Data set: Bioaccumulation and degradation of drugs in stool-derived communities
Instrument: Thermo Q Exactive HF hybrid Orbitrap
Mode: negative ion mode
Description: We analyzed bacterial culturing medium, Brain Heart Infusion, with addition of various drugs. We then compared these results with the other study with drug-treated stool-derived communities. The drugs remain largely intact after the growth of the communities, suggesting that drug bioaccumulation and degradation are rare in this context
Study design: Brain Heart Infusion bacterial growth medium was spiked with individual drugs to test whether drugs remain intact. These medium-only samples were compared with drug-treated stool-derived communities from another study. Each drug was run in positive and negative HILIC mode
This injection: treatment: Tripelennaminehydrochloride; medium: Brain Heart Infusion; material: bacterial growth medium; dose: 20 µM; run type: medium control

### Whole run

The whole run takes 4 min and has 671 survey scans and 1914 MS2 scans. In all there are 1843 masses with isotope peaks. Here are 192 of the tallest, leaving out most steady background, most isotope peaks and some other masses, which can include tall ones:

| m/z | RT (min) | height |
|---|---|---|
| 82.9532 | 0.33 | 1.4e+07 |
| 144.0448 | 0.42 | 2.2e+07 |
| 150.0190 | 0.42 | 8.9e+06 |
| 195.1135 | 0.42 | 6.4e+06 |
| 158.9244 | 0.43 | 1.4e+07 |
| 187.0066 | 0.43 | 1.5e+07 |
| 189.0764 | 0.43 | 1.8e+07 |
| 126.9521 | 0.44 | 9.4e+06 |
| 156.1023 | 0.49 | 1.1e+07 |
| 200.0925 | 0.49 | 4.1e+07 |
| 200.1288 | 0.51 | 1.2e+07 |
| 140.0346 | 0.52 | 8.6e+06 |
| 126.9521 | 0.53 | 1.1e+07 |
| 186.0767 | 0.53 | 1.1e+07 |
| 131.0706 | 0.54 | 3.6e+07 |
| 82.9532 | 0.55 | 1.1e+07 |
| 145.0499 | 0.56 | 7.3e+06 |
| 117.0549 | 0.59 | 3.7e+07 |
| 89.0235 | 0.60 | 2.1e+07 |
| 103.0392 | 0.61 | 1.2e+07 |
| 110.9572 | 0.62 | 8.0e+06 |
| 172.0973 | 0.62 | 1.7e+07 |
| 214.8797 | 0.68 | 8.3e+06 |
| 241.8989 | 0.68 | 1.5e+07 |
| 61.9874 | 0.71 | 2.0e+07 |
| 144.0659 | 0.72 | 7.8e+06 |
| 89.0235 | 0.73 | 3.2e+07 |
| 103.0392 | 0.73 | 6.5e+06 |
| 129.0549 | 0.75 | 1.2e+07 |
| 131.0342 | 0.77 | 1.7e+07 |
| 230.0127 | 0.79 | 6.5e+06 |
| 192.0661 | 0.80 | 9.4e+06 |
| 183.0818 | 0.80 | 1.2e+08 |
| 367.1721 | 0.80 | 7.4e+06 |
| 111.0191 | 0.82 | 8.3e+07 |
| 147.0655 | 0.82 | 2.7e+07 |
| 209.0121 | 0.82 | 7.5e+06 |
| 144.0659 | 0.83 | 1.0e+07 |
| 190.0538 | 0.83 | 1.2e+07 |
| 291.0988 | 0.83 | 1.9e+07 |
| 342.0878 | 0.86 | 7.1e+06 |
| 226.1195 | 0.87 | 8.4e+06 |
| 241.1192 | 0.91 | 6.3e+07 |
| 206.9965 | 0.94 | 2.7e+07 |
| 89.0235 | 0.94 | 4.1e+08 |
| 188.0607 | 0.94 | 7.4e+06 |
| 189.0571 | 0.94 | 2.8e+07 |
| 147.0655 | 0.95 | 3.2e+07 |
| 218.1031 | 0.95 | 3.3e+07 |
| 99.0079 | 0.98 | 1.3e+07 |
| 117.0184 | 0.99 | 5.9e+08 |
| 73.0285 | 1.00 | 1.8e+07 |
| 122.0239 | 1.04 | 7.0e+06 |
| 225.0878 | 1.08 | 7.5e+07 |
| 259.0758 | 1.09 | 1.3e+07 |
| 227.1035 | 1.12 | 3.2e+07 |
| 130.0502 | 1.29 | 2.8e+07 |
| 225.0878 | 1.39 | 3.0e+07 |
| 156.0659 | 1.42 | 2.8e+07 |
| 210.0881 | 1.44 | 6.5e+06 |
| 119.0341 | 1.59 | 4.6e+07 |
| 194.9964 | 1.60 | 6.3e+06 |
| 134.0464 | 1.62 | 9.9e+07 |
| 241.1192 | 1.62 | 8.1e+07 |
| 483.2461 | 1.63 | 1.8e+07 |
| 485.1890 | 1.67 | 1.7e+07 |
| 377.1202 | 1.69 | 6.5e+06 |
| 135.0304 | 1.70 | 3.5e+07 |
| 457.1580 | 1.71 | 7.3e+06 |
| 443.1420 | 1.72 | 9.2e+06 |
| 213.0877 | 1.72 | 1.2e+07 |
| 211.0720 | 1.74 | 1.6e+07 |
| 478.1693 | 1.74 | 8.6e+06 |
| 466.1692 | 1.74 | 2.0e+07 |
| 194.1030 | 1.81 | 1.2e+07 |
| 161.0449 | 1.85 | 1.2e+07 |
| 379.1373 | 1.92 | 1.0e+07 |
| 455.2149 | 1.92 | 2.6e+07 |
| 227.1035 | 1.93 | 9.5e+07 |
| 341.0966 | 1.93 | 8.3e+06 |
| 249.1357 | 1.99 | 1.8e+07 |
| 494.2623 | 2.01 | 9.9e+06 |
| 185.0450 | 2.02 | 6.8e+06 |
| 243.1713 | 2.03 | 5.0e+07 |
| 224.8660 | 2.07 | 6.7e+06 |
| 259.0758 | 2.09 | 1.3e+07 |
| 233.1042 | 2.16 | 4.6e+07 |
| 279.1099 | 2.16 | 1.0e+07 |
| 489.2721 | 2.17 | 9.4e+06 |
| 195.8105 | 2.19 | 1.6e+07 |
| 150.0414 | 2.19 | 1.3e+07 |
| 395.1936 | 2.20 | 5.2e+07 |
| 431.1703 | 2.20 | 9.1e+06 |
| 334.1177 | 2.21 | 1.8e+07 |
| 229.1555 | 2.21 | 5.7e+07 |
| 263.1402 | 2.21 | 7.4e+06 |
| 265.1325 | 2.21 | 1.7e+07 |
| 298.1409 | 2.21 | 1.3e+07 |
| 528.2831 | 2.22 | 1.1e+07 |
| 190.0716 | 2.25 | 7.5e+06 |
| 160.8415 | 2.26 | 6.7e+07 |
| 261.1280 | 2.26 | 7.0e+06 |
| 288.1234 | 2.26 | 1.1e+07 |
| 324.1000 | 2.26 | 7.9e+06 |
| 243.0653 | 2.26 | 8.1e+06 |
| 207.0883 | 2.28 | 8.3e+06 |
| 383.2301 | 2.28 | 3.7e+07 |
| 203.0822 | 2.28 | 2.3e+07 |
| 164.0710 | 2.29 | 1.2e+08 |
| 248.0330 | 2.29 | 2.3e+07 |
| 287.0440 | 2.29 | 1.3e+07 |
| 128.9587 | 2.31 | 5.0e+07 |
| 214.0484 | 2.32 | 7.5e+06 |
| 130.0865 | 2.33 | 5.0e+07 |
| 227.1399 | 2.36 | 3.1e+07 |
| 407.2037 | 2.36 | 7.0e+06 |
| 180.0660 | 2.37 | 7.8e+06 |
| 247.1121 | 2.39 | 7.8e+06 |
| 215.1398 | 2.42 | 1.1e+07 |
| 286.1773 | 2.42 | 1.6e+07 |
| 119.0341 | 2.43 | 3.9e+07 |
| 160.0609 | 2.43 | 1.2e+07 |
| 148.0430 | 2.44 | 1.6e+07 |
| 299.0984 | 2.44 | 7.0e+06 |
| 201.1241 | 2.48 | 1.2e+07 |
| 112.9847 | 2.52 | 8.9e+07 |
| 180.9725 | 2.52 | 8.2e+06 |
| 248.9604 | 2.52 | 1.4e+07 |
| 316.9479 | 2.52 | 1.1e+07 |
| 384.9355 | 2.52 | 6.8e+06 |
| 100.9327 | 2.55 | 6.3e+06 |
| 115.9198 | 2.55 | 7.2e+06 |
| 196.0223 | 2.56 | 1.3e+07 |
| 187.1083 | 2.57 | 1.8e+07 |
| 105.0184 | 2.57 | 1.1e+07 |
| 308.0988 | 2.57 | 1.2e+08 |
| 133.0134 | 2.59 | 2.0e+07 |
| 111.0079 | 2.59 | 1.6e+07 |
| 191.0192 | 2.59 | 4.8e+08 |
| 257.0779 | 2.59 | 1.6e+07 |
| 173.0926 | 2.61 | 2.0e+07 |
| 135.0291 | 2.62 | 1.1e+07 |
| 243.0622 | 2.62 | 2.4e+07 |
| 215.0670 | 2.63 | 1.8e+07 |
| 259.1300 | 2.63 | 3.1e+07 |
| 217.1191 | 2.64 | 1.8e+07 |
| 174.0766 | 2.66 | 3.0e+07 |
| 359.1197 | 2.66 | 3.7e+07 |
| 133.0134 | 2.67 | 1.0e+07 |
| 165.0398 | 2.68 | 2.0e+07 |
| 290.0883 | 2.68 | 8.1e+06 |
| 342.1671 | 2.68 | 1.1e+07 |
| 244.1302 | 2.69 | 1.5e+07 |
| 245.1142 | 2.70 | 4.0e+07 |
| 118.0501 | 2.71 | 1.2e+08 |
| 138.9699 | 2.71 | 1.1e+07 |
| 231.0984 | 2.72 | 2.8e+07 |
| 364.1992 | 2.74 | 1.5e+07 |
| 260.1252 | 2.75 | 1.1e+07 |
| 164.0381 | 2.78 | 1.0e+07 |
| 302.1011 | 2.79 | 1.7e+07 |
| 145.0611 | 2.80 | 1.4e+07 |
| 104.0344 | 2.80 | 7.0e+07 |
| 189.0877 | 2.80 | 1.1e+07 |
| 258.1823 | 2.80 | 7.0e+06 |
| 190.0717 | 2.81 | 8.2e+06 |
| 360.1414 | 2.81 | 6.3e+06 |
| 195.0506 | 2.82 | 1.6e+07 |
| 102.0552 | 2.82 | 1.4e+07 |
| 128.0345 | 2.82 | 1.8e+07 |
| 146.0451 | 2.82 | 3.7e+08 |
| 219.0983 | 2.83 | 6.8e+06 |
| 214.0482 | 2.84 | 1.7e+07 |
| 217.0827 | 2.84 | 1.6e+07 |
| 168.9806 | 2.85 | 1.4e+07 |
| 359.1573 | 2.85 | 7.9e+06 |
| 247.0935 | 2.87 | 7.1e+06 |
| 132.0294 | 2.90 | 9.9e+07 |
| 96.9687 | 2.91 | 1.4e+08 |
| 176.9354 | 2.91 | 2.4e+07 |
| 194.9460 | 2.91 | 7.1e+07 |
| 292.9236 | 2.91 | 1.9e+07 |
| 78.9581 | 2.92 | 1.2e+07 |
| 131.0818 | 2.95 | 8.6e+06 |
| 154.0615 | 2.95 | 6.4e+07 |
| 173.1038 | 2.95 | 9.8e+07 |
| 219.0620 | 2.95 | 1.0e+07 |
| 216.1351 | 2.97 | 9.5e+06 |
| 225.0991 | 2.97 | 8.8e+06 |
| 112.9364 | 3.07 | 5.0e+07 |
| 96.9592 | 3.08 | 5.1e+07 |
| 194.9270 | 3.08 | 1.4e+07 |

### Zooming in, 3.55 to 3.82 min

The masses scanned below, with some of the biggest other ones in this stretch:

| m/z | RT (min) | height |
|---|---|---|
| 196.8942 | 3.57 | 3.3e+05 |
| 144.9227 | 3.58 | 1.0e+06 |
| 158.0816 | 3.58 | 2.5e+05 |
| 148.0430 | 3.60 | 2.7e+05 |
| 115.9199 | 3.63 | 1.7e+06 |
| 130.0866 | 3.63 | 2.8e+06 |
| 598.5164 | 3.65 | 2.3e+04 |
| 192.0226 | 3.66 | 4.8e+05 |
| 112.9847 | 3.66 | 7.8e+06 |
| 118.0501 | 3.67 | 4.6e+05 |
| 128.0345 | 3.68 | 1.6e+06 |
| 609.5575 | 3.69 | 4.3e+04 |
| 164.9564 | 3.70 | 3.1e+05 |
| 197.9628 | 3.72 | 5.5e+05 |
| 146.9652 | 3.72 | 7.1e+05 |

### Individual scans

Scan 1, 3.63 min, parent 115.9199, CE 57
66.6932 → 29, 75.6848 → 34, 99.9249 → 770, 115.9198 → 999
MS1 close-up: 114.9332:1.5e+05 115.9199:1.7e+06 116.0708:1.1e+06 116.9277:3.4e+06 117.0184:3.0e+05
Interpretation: Reads as inorganic or metal-containing ion. This scan alone may not settle the call. (p = 0.78)

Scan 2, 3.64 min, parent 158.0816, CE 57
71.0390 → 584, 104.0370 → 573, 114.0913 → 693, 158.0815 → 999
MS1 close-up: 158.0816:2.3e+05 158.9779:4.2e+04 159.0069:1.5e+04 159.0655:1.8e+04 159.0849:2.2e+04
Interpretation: C7H12NO3-; most likely C7H13NO3 as [M-H]-. No structure assigned.

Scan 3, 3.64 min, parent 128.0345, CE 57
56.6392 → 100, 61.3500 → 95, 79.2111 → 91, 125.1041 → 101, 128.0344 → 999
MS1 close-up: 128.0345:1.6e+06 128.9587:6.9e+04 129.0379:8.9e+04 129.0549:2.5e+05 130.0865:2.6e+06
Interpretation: Ion formula probably C5H6NO3-. This scan alone may not settle the call.

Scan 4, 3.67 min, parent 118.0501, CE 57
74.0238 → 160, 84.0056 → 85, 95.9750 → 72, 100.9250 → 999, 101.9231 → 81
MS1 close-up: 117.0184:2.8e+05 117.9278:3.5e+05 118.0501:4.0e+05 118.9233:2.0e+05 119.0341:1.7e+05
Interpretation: Composition C4H8NO3-; not identified further. This scan alone may not settle the call. The spectrum may be mixed.

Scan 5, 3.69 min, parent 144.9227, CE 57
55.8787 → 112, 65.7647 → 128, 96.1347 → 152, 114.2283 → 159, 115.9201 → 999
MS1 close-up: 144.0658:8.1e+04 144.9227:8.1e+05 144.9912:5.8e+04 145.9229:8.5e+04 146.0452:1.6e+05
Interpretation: Probably not a sample metabolite as such: iron adduct ion, FeC2HO4-. This scan alone may not settle the call. (p = 0.91)

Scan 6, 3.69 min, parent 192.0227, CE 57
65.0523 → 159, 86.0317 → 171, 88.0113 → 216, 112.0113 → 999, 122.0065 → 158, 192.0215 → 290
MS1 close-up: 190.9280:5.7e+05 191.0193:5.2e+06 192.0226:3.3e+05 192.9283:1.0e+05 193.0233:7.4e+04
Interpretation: Ion formula probably C6H7O7-. What was isolated is the M+1 isotope of that ion.

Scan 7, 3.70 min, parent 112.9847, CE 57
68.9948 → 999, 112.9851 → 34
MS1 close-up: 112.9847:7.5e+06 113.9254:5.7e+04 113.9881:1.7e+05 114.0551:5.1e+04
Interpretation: Likely Trifluoroacetic acid, O=C(O)C(F)(F)F (C2HF3O2, [M-H]-). This scan alone may not settle the call. (p = 0.77).
Peak formulas, by exact mass: 68.9948 CF3- (CO2 lost) | 112.9851 precursor
Possible structures for C2HF3O2 [M-H]- (probability): Trifluoroacetic acid, O=C(O)C(F)(F)F (0.77) | other (0.23)

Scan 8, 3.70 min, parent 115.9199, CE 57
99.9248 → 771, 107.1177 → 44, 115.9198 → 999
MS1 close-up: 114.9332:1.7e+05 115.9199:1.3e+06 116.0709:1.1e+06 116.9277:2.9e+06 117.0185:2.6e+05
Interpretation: Reads as inorganic or metal-containing ion. This scan alone may not settle the call. (p = 0.78) The spectrum may be mixed.

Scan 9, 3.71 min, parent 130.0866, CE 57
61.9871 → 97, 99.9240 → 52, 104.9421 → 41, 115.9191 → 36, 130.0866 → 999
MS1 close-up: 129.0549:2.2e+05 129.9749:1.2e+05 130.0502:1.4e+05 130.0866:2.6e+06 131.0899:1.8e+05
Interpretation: Ion formula probably C6H12NO2-. This scan alone may not settle the call.

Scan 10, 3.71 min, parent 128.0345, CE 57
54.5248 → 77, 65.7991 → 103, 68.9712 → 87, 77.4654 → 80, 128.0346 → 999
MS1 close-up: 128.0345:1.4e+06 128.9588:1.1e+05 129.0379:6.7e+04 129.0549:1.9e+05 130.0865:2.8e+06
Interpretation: Ion formula probably C5H6NO3-. This scan alone may not settle the call.

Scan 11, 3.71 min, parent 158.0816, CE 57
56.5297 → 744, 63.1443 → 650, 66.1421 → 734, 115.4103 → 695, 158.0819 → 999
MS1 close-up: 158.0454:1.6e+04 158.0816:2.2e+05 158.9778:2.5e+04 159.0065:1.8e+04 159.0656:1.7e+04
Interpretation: Ion formula probably C7H12NO3-. This scan alone may not settle the call. Much of the strong signal is not assigned to this ion.

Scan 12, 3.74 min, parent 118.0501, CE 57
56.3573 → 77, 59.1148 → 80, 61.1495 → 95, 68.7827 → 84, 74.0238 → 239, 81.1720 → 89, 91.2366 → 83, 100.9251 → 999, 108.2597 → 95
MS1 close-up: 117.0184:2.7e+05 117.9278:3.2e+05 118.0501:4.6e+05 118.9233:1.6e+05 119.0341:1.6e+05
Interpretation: Composition C4H8NO3-; not identified further. This scan alone may not settle the call.

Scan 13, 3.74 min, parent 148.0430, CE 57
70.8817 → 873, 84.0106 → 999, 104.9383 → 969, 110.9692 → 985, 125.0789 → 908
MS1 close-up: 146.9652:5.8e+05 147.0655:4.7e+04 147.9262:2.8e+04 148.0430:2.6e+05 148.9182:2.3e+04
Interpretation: Ion formula probably C5H10NO2S-. Much of the strong signal is not assigned to this ion.

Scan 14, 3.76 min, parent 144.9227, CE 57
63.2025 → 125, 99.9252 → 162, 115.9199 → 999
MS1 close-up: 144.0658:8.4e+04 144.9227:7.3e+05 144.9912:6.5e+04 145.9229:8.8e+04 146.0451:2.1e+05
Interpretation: Reads as inorganic or metal-containing ion. (p = 0.80)

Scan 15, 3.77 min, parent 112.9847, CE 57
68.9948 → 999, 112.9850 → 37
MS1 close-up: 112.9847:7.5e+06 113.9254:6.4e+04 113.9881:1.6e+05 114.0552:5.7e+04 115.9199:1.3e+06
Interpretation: Likely Trifluoroacetic acid, O=C(O)C(F)(F)F (C2HF3O2, [M-H]-). This scan alone may not settle the call. (p = 0.77).
Peak formulas, by exact mass: 68.9948 CF3- (CO2 lost) | 112.9850 precursor
Possible structures for C2HF3O2 [M-H]- (probability): Trifluoroacetic acid, O=C(O)C(F)(F)F (0.77) | other (0.23)

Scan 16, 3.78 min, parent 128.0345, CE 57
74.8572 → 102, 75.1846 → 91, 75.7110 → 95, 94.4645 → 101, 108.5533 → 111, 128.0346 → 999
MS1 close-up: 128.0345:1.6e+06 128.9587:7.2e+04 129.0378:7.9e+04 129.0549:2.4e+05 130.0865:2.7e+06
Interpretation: Ion formula probably C5H6NO3-. This scan alone may not settle the call.

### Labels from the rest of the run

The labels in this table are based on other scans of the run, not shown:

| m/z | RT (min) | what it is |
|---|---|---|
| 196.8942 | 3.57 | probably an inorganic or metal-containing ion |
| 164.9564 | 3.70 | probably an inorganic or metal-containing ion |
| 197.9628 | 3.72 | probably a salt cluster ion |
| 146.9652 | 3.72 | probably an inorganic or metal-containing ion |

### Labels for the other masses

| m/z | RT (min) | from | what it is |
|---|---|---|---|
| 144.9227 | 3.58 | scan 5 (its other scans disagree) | probably an iron adduct ion |
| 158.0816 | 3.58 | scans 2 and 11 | probably C7H13NO3 [M-H]- |
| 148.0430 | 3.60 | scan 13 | tentatively C5H10NO2S- (the spectrum may be mixed) |
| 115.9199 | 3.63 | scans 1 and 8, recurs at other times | probably an inorganic or metal-containing ion (perhaps background, or a peak's tail) |
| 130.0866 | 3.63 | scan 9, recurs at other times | tentatively C6H12NO2- (perhaps background, or a peak's tail) |
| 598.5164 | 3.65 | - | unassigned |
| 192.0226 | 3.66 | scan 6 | perhaps an isotope peak of C6H7O7- |
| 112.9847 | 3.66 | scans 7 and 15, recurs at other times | likely Trifluoroacetic acid, C2HF3O2 [M-H]-, usually a lab contaminant (perhaps background, or a peak's tail) |
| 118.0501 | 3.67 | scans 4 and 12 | probably C4H8NO3- (the spectrum may be mixed) |
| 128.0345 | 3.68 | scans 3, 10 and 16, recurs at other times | tentatively C5H6NO3- (perhaps background, or a peak's tail) |
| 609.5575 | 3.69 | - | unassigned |